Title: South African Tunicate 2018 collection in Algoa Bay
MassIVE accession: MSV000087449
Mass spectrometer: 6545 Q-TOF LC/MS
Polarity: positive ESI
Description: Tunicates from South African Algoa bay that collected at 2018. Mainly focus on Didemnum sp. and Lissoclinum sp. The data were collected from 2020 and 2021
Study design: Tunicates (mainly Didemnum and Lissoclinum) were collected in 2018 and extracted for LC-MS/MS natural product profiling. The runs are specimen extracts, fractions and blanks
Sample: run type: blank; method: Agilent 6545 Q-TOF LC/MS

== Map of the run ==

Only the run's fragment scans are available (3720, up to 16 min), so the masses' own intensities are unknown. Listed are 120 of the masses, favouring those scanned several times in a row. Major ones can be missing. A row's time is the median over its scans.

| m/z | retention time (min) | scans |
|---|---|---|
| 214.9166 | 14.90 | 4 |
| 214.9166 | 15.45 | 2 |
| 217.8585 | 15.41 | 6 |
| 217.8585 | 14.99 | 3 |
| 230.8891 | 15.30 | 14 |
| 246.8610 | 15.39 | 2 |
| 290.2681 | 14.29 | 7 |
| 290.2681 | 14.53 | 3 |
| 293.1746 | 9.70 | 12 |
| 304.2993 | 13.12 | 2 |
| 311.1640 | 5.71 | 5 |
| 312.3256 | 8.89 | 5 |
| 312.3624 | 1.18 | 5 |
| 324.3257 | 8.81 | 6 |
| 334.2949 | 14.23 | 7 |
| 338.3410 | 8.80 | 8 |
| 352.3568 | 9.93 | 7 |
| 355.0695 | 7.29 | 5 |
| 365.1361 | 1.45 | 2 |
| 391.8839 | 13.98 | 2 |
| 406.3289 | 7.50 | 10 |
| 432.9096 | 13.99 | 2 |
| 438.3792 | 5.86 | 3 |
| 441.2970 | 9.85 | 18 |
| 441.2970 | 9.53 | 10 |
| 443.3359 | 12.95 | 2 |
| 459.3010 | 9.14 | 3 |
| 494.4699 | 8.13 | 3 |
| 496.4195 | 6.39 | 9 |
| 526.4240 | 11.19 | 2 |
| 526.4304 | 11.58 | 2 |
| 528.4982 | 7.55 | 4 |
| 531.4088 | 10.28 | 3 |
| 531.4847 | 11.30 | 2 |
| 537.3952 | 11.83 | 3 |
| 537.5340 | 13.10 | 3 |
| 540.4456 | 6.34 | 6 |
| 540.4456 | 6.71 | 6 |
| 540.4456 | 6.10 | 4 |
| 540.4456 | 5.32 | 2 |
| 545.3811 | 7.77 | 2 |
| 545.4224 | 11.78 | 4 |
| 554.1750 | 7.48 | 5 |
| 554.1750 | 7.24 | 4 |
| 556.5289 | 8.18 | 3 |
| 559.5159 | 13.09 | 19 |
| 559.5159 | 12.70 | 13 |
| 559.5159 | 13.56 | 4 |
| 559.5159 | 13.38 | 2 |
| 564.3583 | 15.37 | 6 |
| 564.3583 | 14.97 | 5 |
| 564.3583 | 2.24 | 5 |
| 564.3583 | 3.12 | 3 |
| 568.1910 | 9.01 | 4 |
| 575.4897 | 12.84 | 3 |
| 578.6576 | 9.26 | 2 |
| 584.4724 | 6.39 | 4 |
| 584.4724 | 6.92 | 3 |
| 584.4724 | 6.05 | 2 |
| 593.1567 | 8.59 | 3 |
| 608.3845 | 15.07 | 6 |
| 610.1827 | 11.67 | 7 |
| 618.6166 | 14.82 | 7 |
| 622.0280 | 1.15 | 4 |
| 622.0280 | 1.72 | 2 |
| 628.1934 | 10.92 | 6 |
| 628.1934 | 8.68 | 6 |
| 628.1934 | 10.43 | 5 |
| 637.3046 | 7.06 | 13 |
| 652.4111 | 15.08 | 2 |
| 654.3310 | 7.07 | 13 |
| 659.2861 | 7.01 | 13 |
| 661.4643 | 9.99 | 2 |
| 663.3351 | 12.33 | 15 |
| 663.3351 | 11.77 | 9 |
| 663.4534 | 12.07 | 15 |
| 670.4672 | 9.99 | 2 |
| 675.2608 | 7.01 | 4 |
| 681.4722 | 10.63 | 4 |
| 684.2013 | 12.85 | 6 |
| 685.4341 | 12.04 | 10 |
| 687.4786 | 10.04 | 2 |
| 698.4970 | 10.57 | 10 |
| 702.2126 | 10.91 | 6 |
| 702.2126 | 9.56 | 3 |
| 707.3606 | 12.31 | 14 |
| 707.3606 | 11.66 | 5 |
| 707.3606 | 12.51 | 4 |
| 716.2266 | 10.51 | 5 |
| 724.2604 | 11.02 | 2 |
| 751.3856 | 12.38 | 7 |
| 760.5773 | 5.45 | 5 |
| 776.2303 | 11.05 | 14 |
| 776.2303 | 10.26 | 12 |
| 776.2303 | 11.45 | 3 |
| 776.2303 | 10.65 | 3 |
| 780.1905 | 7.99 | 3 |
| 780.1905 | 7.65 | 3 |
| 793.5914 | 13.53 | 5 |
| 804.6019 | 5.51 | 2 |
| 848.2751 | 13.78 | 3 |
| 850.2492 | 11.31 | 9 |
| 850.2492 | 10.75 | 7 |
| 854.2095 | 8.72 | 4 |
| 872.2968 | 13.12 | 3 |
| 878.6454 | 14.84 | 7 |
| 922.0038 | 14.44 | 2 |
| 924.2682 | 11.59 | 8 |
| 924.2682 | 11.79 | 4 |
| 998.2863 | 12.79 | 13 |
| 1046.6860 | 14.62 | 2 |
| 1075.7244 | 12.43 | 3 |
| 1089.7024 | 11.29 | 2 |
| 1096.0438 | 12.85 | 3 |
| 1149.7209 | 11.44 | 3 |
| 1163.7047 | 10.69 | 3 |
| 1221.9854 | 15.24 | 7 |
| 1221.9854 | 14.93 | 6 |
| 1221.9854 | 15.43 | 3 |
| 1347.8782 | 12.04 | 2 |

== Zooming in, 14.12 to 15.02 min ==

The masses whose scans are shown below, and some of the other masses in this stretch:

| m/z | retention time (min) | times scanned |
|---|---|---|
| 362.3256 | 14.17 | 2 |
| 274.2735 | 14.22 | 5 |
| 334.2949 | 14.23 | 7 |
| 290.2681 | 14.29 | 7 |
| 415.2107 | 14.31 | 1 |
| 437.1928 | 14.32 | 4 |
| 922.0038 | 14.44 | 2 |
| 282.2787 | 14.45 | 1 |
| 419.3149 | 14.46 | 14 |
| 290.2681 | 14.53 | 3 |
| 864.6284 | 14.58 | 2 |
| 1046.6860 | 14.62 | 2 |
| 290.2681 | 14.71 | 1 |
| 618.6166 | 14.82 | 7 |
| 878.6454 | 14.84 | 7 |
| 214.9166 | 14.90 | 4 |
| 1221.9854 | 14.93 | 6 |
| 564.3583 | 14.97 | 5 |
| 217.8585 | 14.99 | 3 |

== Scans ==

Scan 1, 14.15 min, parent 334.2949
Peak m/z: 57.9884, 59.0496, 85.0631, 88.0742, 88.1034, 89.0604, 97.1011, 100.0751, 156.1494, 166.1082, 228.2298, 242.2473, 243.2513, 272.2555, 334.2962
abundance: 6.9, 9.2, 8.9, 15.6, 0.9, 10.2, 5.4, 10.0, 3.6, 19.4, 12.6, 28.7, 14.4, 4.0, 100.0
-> Ion formula C18H40NO4+; adduct and structure open. A better scan would help confirm this. Estimated probability 0.94.

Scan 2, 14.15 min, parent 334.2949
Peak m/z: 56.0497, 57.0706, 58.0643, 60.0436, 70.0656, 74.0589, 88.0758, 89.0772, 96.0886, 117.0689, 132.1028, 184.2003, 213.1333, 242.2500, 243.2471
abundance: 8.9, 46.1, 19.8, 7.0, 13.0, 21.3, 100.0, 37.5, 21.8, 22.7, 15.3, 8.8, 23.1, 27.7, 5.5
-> Ion formula probably C18H40NO4+. Estimated probability 0.83.

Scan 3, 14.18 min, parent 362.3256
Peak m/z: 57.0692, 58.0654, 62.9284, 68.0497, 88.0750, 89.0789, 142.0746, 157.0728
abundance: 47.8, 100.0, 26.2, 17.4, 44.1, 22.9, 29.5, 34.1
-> Ion formula C20H44NO4+; adduct and structure open. A better scan would help confirm this. Estimated probability 0.92.
Candidates, with the chance of each: CCCCCCCCCCCCN(CCOCCO)CCOCCO as [M+H]+, p=18% | CCCCCCCCCCCC[N+](CCO)(CCO)CCOCCO as [M]+ (in silico), p=5% | something else, p=77%

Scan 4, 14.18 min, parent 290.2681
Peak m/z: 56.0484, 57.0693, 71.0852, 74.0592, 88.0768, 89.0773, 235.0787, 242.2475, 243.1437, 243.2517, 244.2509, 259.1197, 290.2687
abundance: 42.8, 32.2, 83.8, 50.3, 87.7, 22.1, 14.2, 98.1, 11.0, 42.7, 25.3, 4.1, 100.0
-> Ion formula C16H36NO3+; adduct and structure open. A better scan would help confirm this. Estimated probability 0.95.

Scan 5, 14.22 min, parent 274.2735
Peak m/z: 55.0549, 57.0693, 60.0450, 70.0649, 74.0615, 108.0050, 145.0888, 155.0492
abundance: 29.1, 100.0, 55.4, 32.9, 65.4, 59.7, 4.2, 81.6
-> [M+H]+ of C16H35NO2; a weak lead is Lauryldiethanolamine, CCCCCCCCCCCCN(CCO)CCO or something close to it. Estimated probability 0.65.
Candidates for C16H35NO2 [M+H]+, with the chance of each: Lauryldiethanolamine, CCCCCCCCCCCCN(CCO)CCO, p=45% | something else, p=55%

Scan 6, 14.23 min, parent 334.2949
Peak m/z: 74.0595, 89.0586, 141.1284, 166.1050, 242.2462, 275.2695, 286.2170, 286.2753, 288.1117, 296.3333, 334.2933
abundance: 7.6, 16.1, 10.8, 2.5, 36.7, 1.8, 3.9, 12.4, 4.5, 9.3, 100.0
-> Ion formula probably C18H40NO4+. A better scan would help confirm this.

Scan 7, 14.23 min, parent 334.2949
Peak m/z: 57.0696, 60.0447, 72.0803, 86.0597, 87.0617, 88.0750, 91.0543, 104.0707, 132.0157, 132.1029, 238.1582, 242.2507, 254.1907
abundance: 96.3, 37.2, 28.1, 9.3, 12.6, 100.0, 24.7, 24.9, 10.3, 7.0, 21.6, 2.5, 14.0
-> Ion formula probably C18H40NO4+. Estimated probability 0.78.
Candidates for C18H39NO4 [M+H]+, with the chance of each: CC(C)(C)CCOCCOCCOCCOCCNC(C)(C)C, p=8% | CCCCCCCCCCCCOCC(O)CN(O)CCCO, p=3% | something else, p=89%

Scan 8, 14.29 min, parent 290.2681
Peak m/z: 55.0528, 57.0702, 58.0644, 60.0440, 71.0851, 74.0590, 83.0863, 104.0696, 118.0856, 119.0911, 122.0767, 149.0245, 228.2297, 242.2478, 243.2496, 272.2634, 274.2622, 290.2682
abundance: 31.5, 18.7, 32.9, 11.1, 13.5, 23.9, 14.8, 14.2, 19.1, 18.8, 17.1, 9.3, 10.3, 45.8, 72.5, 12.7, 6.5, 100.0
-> Ion formula probably C16H36NO3+.

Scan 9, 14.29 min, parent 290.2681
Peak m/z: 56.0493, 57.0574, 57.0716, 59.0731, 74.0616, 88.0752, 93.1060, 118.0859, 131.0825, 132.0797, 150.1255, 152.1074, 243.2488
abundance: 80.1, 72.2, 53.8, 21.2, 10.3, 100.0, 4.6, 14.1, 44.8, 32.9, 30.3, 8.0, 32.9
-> Ion formula probably C16H36NO3+. A better scan would help confirm this. Estimated probability 0.88.

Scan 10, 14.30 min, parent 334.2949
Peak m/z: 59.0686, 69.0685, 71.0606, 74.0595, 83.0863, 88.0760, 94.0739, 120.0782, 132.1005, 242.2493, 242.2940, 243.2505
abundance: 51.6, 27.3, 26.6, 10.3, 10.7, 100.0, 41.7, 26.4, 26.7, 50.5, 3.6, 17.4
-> C18H40NO4+; most likely C18H39NO4 as [M+H]+. No structure assigned.

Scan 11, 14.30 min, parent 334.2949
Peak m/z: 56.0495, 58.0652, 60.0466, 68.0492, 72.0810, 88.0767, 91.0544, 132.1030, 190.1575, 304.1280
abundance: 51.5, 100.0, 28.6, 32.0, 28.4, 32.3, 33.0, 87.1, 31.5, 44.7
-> Ion formula probably C18H40NO4+. Estimated probability 0.87.

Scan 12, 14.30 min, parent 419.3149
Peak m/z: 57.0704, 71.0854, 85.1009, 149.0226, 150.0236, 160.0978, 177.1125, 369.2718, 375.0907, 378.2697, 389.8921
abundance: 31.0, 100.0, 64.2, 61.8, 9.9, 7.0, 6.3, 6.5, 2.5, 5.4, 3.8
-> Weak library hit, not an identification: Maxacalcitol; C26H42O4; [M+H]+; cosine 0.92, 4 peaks. Tentative formulas, best first: C26H43O4+ 0.87. If right, neutral C26H42O4, [M+H]+. Fragments with one fitting formula: 85.1009 C6H13+, 71.0854 C5H11+, 57.0704 C4H9+.

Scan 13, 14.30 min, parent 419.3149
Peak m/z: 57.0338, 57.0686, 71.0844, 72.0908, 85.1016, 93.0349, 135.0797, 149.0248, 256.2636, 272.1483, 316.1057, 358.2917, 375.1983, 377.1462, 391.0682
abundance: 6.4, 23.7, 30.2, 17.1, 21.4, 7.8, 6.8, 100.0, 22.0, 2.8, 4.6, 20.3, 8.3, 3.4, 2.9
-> Ion formula C26H43O4+; adduct and structure open. A better scan would help confirm this.

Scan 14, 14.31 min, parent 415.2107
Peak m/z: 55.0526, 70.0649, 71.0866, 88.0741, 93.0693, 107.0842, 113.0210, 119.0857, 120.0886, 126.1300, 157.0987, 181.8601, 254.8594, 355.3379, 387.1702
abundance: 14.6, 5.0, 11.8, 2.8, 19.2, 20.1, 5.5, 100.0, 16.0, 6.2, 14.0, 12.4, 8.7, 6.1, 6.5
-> Ion formula probably C24H31O6+. Estimated probability 0.78.

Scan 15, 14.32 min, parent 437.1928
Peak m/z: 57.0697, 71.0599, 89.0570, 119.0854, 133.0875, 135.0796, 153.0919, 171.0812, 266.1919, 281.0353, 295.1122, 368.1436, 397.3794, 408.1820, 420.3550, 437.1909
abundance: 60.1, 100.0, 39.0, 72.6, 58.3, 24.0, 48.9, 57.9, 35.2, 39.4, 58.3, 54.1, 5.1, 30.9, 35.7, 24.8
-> Ion formula probably C24H30NaO6+. A better scan would help confirm this.

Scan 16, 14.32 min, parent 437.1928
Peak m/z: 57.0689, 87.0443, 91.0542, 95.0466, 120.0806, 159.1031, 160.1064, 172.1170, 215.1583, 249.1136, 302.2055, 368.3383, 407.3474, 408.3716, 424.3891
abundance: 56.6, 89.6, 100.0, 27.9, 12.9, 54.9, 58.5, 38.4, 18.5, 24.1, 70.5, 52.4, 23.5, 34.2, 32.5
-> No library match. Formula: undetermined. Fragments with one fitting formula: 120.0806 C8H10N+, 91.0542 C7H7+, 87.0443 C4H7O2+.

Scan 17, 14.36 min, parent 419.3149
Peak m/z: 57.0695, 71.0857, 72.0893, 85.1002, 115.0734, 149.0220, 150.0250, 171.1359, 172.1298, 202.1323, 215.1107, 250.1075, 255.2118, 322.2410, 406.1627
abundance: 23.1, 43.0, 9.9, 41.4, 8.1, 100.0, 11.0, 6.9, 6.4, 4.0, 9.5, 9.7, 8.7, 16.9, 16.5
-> Ion formula C26H43O4+; adduct and structure open. A better scan would help confirm this.

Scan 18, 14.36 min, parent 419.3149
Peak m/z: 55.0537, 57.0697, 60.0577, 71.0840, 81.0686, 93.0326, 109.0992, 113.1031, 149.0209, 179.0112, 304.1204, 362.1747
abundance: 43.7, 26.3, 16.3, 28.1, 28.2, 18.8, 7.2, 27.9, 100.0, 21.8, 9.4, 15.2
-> C26H43O4+; most likely C26H42O4 as [M+H]+. No structure assigned.

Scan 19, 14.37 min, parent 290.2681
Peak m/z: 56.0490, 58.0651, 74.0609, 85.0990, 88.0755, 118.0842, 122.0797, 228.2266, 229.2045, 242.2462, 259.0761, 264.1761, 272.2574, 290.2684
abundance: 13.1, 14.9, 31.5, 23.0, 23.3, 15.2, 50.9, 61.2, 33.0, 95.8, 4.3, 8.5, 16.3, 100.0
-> Ion formula C16H36NO3+; adduct and structure open. A better scan would help confirm this.

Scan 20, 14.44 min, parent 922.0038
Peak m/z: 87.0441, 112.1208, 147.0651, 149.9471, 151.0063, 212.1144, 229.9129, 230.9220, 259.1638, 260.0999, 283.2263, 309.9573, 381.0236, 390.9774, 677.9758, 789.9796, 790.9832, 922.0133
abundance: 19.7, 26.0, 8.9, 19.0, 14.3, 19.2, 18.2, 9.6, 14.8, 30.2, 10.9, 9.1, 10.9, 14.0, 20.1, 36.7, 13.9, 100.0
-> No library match. Formula: undetermined. Fragments with one fitting formula: 87.0441 C4H7O2+.

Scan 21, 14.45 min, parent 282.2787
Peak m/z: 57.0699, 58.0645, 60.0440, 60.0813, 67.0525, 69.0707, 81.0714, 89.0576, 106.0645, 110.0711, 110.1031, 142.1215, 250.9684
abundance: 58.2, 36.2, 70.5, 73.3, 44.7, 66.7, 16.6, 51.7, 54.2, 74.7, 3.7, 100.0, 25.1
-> Ion formula probably C18H36NO+.

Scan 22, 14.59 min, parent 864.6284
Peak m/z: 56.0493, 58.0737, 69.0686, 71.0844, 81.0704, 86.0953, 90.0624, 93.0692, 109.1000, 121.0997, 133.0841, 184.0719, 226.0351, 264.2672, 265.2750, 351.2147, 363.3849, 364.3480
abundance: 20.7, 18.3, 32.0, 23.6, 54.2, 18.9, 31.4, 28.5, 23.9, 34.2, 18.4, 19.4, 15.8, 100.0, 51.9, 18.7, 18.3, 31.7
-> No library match. Formula: undetermined. Fragments with one fitting formula: 93.0692 C7H9+, 81.0704 C6H9+, 56.0493 C3H6N+.

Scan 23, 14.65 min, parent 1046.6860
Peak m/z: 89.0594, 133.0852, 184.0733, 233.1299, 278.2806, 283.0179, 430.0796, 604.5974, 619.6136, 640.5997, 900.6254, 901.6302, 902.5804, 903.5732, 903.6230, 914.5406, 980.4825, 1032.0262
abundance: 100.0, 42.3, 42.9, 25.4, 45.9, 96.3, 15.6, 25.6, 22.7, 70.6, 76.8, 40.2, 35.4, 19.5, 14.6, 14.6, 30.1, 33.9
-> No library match. Formula: undetermined. Neutral losses: C6H10O4 to 900.6254. Fragments with one fitting formula: 89.0594 C4H9O2+.

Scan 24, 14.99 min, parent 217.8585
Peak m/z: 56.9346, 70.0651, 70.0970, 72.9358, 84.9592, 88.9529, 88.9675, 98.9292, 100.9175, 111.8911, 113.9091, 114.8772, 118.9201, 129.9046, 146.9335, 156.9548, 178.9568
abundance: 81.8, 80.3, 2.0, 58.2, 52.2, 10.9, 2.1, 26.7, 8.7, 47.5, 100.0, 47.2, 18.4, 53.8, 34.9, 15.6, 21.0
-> Likely inorganic or metal-containing ion. Estimated probability 0.65.

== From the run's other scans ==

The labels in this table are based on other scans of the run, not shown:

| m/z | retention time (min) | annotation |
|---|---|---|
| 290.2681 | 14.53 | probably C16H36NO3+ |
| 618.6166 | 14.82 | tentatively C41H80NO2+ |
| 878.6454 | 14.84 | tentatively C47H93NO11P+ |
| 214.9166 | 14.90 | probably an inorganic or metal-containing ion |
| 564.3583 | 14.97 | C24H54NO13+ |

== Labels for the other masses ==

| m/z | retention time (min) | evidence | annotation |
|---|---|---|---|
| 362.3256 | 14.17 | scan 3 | probably C20H44NO4+ |
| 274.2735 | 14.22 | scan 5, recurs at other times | tentatively Lauryldiethanolamine or an isomer, C16H35NO2 [M+H]+, usually a lab contaminant (perhaps background, or a peak's tail) |
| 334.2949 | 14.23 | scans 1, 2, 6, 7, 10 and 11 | probably C18H39NO4 [M+H]+ |
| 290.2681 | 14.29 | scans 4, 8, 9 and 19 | probably C16H36NO3+ |
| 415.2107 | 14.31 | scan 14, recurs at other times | tentatively C24H31O6+ (perhaps background, or a peak's tail) |
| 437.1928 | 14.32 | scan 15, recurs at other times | tentatively C24H30NaO6+ (perhaps background, or a peak's tail) |
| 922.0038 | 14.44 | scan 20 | not assigned |
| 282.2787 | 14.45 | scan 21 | tentatively C18H36NO+ |
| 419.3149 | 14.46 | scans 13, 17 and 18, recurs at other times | probably C26H42O4 [M+H]+ (perhaps background, or a peak's tail) |
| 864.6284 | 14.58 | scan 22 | not assigned |
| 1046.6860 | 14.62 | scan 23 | not assigned |
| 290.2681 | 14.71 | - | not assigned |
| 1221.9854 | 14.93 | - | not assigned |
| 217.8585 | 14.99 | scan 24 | probably an inorganic or metal-containing ion |